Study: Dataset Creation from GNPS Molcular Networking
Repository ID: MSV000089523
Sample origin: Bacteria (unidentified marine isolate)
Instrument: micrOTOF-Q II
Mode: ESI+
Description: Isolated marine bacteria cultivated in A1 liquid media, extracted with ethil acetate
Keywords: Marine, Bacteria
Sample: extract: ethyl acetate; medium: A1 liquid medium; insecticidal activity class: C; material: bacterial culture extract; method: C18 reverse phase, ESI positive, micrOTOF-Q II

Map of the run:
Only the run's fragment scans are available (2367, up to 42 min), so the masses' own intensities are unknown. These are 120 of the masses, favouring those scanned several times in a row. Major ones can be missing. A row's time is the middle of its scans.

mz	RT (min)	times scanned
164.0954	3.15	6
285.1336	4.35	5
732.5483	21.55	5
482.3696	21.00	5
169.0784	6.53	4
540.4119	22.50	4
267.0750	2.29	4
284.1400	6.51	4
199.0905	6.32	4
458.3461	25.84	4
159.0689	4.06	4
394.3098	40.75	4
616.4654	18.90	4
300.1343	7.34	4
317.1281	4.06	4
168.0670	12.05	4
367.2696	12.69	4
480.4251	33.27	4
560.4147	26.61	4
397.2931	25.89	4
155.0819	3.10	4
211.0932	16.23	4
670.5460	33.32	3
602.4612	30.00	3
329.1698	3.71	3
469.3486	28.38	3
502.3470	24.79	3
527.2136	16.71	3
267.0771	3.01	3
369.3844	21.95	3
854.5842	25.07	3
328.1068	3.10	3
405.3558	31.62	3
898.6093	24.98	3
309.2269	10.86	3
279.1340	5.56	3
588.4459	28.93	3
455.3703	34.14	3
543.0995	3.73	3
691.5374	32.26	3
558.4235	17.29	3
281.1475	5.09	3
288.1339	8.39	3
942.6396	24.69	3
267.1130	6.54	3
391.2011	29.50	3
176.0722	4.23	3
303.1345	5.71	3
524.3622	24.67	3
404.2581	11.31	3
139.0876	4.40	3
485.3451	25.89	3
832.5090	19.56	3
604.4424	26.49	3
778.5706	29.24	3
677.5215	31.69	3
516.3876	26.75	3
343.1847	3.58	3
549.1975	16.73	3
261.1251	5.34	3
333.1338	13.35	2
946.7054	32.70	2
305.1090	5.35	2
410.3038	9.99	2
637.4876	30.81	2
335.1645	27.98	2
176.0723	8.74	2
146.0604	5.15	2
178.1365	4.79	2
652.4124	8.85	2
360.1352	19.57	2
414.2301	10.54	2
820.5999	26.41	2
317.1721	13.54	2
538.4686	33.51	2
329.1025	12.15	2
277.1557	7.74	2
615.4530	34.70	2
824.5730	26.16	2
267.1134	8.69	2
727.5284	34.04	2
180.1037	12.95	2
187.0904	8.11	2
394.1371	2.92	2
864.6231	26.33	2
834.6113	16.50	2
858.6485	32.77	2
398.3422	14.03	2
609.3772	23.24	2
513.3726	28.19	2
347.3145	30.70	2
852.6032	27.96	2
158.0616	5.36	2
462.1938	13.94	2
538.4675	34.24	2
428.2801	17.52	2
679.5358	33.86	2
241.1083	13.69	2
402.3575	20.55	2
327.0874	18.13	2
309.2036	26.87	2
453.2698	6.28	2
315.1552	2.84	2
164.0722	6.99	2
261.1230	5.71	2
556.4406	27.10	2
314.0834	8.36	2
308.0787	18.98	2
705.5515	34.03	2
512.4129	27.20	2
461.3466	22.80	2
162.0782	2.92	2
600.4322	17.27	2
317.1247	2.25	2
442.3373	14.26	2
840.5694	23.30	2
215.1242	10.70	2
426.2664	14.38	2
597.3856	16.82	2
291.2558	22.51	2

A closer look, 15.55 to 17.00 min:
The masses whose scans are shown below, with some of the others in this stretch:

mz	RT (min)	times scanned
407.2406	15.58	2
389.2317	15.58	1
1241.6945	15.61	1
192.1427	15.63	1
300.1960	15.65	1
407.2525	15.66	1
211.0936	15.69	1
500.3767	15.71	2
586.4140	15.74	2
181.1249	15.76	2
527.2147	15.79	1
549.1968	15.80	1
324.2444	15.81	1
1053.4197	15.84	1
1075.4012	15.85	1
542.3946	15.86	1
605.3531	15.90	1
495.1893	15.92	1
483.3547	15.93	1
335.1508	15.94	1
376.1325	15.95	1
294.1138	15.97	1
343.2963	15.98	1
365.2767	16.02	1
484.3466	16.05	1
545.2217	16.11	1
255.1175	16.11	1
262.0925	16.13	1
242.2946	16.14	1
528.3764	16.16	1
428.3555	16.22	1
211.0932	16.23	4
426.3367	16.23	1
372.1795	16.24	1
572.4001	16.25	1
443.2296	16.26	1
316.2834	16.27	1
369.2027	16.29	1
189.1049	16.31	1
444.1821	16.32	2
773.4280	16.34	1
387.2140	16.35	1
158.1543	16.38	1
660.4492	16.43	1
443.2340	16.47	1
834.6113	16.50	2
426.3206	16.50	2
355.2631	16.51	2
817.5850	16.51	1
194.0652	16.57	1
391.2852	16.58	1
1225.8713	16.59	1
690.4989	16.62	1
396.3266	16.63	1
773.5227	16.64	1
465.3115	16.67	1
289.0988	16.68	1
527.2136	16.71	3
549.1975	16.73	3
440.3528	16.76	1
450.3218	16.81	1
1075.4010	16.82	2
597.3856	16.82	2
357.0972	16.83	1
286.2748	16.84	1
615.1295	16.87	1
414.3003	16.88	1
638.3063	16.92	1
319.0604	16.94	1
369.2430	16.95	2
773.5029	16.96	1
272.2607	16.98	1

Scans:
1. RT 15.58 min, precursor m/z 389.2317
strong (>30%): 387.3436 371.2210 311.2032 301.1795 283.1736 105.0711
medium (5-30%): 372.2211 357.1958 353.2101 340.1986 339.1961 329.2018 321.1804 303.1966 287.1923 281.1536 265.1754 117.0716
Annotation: Precursor loses H2O to 371.2210, 2 H2O to 353.2101. No confident formula. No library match.

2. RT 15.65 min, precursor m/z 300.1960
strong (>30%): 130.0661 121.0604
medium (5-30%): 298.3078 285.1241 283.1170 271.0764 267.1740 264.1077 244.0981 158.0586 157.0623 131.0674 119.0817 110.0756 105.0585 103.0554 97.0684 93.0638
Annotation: Ion formula probably C19H26NO2+.

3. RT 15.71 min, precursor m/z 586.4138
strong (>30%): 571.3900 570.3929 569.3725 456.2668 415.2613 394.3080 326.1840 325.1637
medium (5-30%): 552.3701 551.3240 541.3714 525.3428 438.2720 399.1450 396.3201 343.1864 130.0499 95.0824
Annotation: Candidate ion formulas, none certain: C35H56NO6+ 0.24. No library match.

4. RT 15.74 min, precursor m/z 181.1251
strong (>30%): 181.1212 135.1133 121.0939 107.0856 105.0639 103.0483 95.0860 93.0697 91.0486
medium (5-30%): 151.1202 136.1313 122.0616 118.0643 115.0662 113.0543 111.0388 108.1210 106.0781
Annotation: No confident formula. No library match.

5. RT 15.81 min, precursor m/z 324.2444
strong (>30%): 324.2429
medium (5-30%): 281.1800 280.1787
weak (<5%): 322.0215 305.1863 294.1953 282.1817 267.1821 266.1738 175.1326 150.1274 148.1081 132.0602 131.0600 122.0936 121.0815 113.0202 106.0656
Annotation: [M+H]+ of C21H29N3, probably 4-[4-(diethylamino)benzenecarboximidoyl]-N,N-diethylaniline, CCN(CC)c1ccc(C(=N)c2ccc(N(CC)CC)cc2)cc1.
Candidates for C21H29N3 [M+H]+, with the chance of each:
4-[4-(diethylamino)benzenecarboximidoyl]-N,N-diethylaniline, CCN(CC)c1ccc(C(=N)c2ccc(N(CC)CC)cc2)cc1 72%
not listed 28%
Peak assignments:
106.0656 = C7H8N+
131.0600 = C8H7N2+
150.1274 = C10H16N+
280.1787 = C18H22N3+ loss of C3H8
294.1953 = C19H24N3+ loss of C2H6
324.2429 = C21H30N3+ precursor

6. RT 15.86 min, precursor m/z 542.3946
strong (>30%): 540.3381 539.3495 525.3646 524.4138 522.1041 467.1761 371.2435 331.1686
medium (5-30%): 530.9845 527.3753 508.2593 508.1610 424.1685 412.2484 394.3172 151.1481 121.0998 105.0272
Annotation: Precursor loses NH3 to 525.3646. Low-mass fragments fit 151.1481 C11H19+. No confident formula. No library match.

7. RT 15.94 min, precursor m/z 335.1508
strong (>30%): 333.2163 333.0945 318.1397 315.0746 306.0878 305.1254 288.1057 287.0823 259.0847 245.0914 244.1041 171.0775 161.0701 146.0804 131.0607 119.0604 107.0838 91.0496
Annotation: Candidate ion formulas, none certain: C19H19N4O2+ 0.11. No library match.

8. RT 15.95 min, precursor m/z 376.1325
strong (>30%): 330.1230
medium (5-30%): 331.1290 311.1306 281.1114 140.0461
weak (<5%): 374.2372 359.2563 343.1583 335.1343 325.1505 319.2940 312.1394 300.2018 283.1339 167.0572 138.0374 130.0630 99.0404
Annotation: Ion formula probably C21H18N3O4+. This scan alone may not settle the call.
Candidates for C21H17N3O4 [M+H]+, with the chance of each:
O=C(NC(Cc1ccc(O)cc1)C(=O)O)c1cc2c(cn1)[nH]c1ccccc12 11%
O=C(NC(Cc1ccc(O)cc1)C(=O)O)c1nccc2c1[nH]c1ccccc12 (in silico) 6%
not listed 83%
Peak assignments:
330.1230 = C20H16N3O2+ loss of CH2O2

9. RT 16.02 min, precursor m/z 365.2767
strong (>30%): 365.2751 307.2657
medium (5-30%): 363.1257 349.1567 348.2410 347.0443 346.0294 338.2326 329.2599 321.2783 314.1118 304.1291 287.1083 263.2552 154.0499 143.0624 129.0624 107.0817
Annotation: Ion formula probably C19H38N2NaO3+. Another ion of the same compound would help confirm this. Much of the strong signal is not assigned to this ion.

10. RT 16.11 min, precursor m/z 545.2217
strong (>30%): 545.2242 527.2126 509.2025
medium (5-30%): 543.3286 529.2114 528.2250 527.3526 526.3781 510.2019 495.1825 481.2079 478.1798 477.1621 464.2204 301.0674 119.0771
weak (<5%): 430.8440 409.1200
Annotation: Level 4: C32H33FN2O3S | [M+H]+.
Peak assignments:
477.1621 = C27H26FN2O3S+ loss of C5H8
481.2079 = C31H30FN2S+ loss of CH2O2 + H2O
509.2025 = C32H30FN2OS+ loss of 2 H2O
510.2019 = C32H32NO3S+ loss of H2FN
527.2126 = C32H32FN2O2S+ loss of H2O
545.2242 = C32H34FN2O3S+ precursor

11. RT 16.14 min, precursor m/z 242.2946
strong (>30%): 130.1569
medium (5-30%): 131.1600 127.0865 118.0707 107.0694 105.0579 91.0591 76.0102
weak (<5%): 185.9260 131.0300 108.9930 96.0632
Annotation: No confident formula. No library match.

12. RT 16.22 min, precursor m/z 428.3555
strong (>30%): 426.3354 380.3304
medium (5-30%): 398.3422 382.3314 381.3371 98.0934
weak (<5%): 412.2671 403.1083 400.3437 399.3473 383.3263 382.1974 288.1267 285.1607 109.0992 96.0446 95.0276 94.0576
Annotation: Precursor loses CH2O to 398.3422. Candidate ion formulas, none certain: C28H46NO2+ 0.34; C25H50NO2S+ 0.09. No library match.

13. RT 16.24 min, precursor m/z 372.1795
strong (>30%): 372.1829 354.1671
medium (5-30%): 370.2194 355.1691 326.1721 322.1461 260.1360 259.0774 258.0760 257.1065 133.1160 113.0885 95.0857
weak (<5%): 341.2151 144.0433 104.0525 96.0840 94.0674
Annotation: Ion formula probably C21H26NO5+.

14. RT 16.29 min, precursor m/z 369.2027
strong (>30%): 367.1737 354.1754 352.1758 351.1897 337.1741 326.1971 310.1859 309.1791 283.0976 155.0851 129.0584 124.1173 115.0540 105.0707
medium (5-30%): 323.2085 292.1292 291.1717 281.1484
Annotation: Ion formula probably C21H30NaO4+. Another ion of the same compound would help confirm this.

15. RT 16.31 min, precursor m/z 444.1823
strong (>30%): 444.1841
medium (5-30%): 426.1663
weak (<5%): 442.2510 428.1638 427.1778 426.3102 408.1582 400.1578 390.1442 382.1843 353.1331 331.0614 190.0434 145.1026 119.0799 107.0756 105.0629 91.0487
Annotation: Precursor loses H2O to 426.1663, 2 H2O to 408.1582. No confident formula. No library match.

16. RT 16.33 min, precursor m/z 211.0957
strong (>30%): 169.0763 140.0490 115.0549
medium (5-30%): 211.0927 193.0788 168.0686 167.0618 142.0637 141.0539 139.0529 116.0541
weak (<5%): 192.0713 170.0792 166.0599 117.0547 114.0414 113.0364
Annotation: Candidate ion formulas, none certain: C12H11N4+ 0.17. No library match.

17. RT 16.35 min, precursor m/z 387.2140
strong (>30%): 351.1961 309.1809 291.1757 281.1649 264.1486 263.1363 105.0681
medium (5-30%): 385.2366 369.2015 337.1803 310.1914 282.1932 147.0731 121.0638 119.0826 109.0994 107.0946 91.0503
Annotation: Tentatively Tetrahydrocortisone, CC12CCC(O)CC1CCC1C2C(=O)CC2(C)C1CCC2(O)C(=O)CO (C21H32O5, [M+Na]+).
Candidates for C21H32O5 [M+Na]+, with the chance of each:
Tetrahydrocortisone, CC12CCC(O)CC1CCC1C2C(=O)CC2(C)C1CCC2(O)C(=O)CO 58%
not listed 42%
Peak assignments:
121.0638 = C8H9O+
291.1757 = C21H23O+
369.2015 = C21H30NaO4+ loss of H2O

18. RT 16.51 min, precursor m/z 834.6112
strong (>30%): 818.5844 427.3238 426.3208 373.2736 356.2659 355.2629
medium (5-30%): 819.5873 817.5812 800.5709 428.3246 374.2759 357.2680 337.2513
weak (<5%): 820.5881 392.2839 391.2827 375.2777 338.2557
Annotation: Composition C48H84NO10+; not identified further.
Peak assignments:
337.2513 = C24H33O+
338.2557 = C16H36NO6+
355.2629 = C24H35O2+
373.2736 = C24H37O3+
391.2827 = C24H39O4+
426.3208 = C24H44NO5+
800.5709 = C47H78NO9+
817.5812 = C48H81O10+ loss of NH3

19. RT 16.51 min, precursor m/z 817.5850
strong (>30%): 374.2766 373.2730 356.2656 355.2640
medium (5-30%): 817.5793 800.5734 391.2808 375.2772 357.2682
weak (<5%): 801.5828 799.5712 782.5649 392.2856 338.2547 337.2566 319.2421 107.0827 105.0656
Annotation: Composition C48H81O10+; not identified further.
Peak assignments:
337.2566 = C17H37O6+
355.2640 = C24H35O2+
373.2730 = C24H37O3+
391.2808 = C24H39O4+
799.5712 = C48H79O9+ loss of H2O
817.5793 = C48H81O10+ precursor

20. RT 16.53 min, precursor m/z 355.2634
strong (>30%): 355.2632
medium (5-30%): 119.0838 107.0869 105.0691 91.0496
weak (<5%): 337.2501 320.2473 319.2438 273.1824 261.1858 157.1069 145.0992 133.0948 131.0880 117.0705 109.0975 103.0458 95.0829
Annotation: Ion formula probably C24H35O2+.
Peak assignments:
105.0691 = C8H9+
107.0869 = C8H11+
117.0705 = C9H9+
119.0838 = C9H11+
145.0992 = C11H13+
261.1858 = C17H25O2+ loss of C7H10
273.1824 = C18H25O2+ loss of C6H10
319.2438 = C24H31+ loss of 2 H2O
337.2501 = C24H33O+ loss of H2O
355.2632 = C24H35O2+ precursor

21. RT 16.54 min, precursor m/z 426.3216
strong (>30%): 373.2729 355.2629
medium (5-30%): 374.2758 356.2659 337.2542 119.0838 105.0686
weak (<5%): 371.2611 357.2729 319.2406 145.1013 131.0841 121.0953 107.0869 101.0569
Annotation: Neutral formula C24H40O5 ([M+NH4]+); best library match cholic acid, SMILES C12C(O)CC3CC(O)CCC3(C)C1CC(O)C1(C)C(C(C)CCC(=O)O)CCC21.
Peak assignments:
105.0686 = C8H9+
107.0869 = C8H11+
119.0838 = C9H11+
131.0841 = C10H11+
145.1013 = C11H13+
337.2542 = C24H33O+
355.2629 = C24H35O2+
373.2729 = C24H37O3+ loss of 2 H2O + NH3

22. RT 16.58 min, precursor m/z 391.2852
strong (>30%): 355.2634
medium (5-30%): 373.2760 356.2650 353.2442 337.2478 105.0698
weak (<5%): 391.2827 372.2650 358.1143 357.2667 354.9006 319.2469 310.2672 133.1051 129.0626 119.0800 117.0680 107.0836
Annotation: Composition C24H39O4+; not identified further.
Peak assignments:
105.0698 = C8H9+
107.0836 = C8H11+
337.2478 = C24H33O+ loss of 3 H2O
355.2634 = C24H35O2+ loss of 2 H2O
373.2760 = C24H37O3+ loss of H2O
391.2827 = C24H39O4+ precursor

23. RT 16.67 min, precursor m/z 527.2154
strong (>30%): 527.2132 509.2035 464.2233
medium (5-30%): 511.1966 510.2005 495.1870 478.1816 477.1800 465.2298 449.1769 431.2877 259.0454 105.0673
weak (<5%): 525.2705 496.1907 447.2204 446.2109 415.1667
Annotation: Precursor loses H2O to 509.2035, CH4O to 495.1870. Candidate ion formulas, none certain: C29H32N2NaO6+ 0.33; C31H31N2O6+ 0.32. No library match.

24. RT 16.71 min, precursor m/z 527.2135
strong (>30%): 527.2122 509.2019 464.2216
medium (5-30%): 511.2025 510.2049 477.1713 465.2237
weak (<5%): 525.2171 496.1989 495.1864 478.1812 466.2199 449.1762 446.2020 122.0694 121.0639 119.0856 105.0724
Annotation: Precursor loses H2O to 509.2019, CH4O to 495.1864. No confident formula. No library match.

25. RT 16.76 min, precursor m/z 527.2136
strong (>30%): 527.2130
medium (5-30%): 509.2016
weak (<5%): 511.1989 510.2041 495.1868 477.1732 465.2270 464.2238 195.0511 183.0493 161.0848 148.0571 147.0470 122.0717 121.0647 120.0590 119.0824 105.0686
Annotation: Precursor loses H2O to 509.2016, CH4O to 495.1868. No confident formula. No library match.

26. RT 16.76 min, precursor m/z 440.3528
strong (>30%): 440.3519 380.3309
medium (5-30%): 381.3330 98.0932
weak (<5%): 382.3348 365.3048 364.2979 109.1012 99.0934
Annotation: Ion C29H46NO2+, likely [M+H]+ of C29H45NO2; structure open.
Candidates for C29H45NO2 [M+H]+, with the chance of each:
CC(=O)OC1CCC2(C)C(=CCC3C2CCC2(C)C3CC3C2C(C)C2CCC(C)CN23)C1 10%
CC(=O)OC1CC2C3CC=C4CC=CCC4(C)C3CCC2(C)C1C(C)C1CCC(C)CN1 (in silico) 3%
not listed 87%
Peak assignments:
380.3309 = C27H42N+ loss of C2H4O2
440.3519 = C29H46NO2+ precursor

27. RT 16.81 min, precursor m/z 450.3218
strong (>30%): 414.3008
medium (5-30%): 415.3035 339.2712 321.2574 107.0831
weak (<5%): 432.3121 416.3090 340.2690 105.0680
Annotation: Glycoursodeoxycholic acid, CC(CCC(=O)NCC(=O)O)C1CCC2C3C(O)CC4CC(O)CCC4(C)C3CCC12C or a close isomer (C26H43NO5, [M+H]+). Class: Steroids and steroid derivatives.
Peak assignments:
105.0680 = C8H9+
107.0831 = C8H11+
321.2574 = C24H33+
414.3008 = C26H40NO3+ loss of 2 H2O
432.3121 = C26H42NO4+ loss of H2O

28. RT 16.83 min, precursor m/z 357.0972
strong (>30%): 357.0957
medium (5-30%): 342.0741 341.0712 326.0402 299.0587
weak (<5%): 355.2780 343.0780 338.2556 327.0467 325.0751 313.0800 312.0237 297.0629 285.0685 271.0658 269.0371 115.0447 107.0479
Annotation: Ion formula probably C19H17O7+.

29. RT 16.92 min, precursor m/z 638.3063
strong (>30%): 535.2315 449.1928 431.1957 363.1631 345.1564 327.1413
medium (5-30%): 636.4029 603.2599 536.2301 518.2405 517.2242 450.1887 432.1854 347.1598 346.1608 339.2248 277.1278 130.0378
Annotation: Composition C28H48NO15+; not identified further.
Peak assignments:
277.1278 = C12H21O7+
327.1413 = C16H23O7+
363.1631 = C16H27O9+
432.1854 = C19H30NO10+
517.2242 = C24H37O12+
535.2315 = C24H39O13+
536.2301 = C23H38NO13+
603.2599 = C28H43O14+ loss of H2O + NH3

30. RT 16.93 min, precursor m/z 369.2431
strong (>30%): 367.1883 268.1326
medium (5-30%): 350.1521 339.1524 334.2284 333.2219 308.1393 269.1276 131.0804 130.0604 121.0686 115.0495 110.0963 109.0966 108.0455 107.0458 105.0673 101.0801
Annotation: Precursor loses 2 H2O to 333.2219. Low-mass fragments fit 101.0801 C3H9N4+. No confident formula. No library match.

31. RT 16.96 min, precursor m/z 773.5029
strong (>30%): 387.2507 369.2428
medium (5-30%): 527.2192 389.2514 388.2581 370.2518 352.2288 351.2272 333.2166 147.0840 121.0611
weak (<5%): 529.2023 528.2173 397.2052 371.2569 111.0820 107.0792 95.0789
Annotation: Composition C48H69O8+; not identified further.
Peak assignments:
333.2166 = C24H29O+
351.2272 = C24H31O2+
387.2507 = C24H35O4+
389.2514 = C20H37O7+

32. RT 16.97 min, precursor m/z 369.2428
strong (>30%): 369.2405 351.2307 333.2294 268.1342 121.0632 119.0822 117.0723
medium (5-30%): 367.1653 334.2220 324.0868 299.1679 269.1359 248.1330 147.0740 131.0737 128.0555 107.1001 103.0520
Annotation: Composition C24H33O3+; not identified further. Another ion of the same compound would help confirm this. Much of the strong signal is not assigned to this ion.

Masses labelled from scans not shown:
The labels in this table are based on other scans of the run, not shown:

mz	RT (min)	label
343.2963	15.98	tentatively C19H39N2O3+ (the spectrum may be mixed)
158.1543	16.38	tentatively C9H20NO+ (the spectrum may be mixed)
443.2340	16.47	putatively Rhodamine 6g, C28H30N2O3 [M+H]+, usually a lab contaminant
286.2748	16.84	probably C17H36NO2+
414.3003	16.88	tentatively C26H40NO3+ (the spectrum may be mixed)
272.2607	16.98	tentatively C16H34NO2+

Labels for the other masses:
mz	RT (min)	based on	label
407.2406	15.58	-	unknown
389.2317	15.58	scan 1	unknown
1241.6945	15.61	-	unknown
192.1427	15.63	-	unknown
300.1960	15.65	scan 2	tentatively C19H26NO2+
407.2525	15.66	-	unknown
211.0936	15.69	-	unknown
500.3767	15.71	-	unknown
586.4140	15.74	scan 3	unknown
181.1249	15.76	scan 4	unknown
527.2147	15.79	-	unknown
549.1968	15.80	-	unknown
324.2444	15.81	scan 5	likely 4-[4-(diethylamino)benzenecarboximidoyl]-N,N-diethylaniline, C21H29N3 [M+H]+, usually a lab contaminant
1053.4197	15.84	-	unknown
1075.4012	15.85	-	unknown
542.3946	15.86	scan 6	unknown
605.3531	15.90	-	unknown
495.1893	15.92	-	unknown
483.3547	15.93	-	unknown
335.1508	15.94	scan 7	unknown
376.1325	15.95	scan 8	tentatively C21H18N3O4+
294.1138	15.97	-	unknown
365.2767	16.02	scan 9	tentatively C19H38N2NaO3+ (the spectrum may be mixed)
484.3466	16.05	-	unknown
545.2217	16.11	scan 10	probably C32H33FN2O3S [M+H]+
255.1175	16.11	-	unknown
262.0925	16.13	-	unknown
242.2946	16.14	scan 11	unknown
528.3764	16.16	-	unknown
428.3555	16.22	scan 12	unknown
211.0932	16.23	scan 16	unknown
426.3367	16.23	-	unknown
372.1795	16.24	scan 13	tentatively C21H26NO5+
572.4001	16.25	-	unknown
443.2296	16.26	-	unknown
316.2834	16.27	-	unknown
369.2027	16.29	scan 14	tentatively C21H30NaO4+
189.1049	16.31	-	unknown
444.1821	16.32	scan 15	unknown
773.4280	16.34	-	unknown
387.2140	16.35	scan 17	tentatively Tetrahydrocortisone, C21H32O5 [M+Na]+
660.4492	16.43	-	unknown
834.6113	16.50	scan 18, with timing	probably [2M+NH4]+ of the molecule that gives 426.3206 (putatively cholic acid)
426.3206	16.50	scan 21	putatively cholic acid, C24H40O5 [M+NH4]+
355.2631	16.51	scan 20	tentatively C24H35O2+
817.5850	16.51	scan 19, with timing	probably [2M+H]+ of the molecule that gives 426.3206 (putatively cholic acid)
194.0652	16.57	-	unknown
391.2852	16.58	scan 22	C24H39O4+
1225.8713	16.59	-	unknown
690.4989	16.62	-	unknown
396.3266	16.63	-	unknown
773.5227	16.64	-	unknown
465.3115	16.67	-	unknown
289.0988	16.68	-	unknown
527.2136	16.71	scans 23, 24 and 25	unknown
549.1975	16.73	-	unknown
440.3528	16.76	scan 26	probably C29H45NO2 [M+H]+
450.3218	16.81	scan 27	Glycoursodeoxycholic acid or an isomer, C26H43NO5 [M+H]+
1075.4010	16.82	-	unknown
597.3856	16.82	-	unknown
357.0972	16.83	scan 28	tentatively C19H17O7+
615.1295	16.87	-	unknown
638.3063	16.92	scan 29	C28H48NO15+
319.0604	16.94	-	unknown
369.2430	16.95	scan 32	probably C24H33O3+ (the spectrum may be mixed)
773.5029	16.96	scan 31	C48H69O8+

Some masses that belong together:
- At 16.50 min, 3 masses probably come from one molecule, putatively cholic acid (C24H40O5): 426.3206 [M+NH4]+, 817.5850 [2M+H]+ and 834.6113 [2M+NH4]+.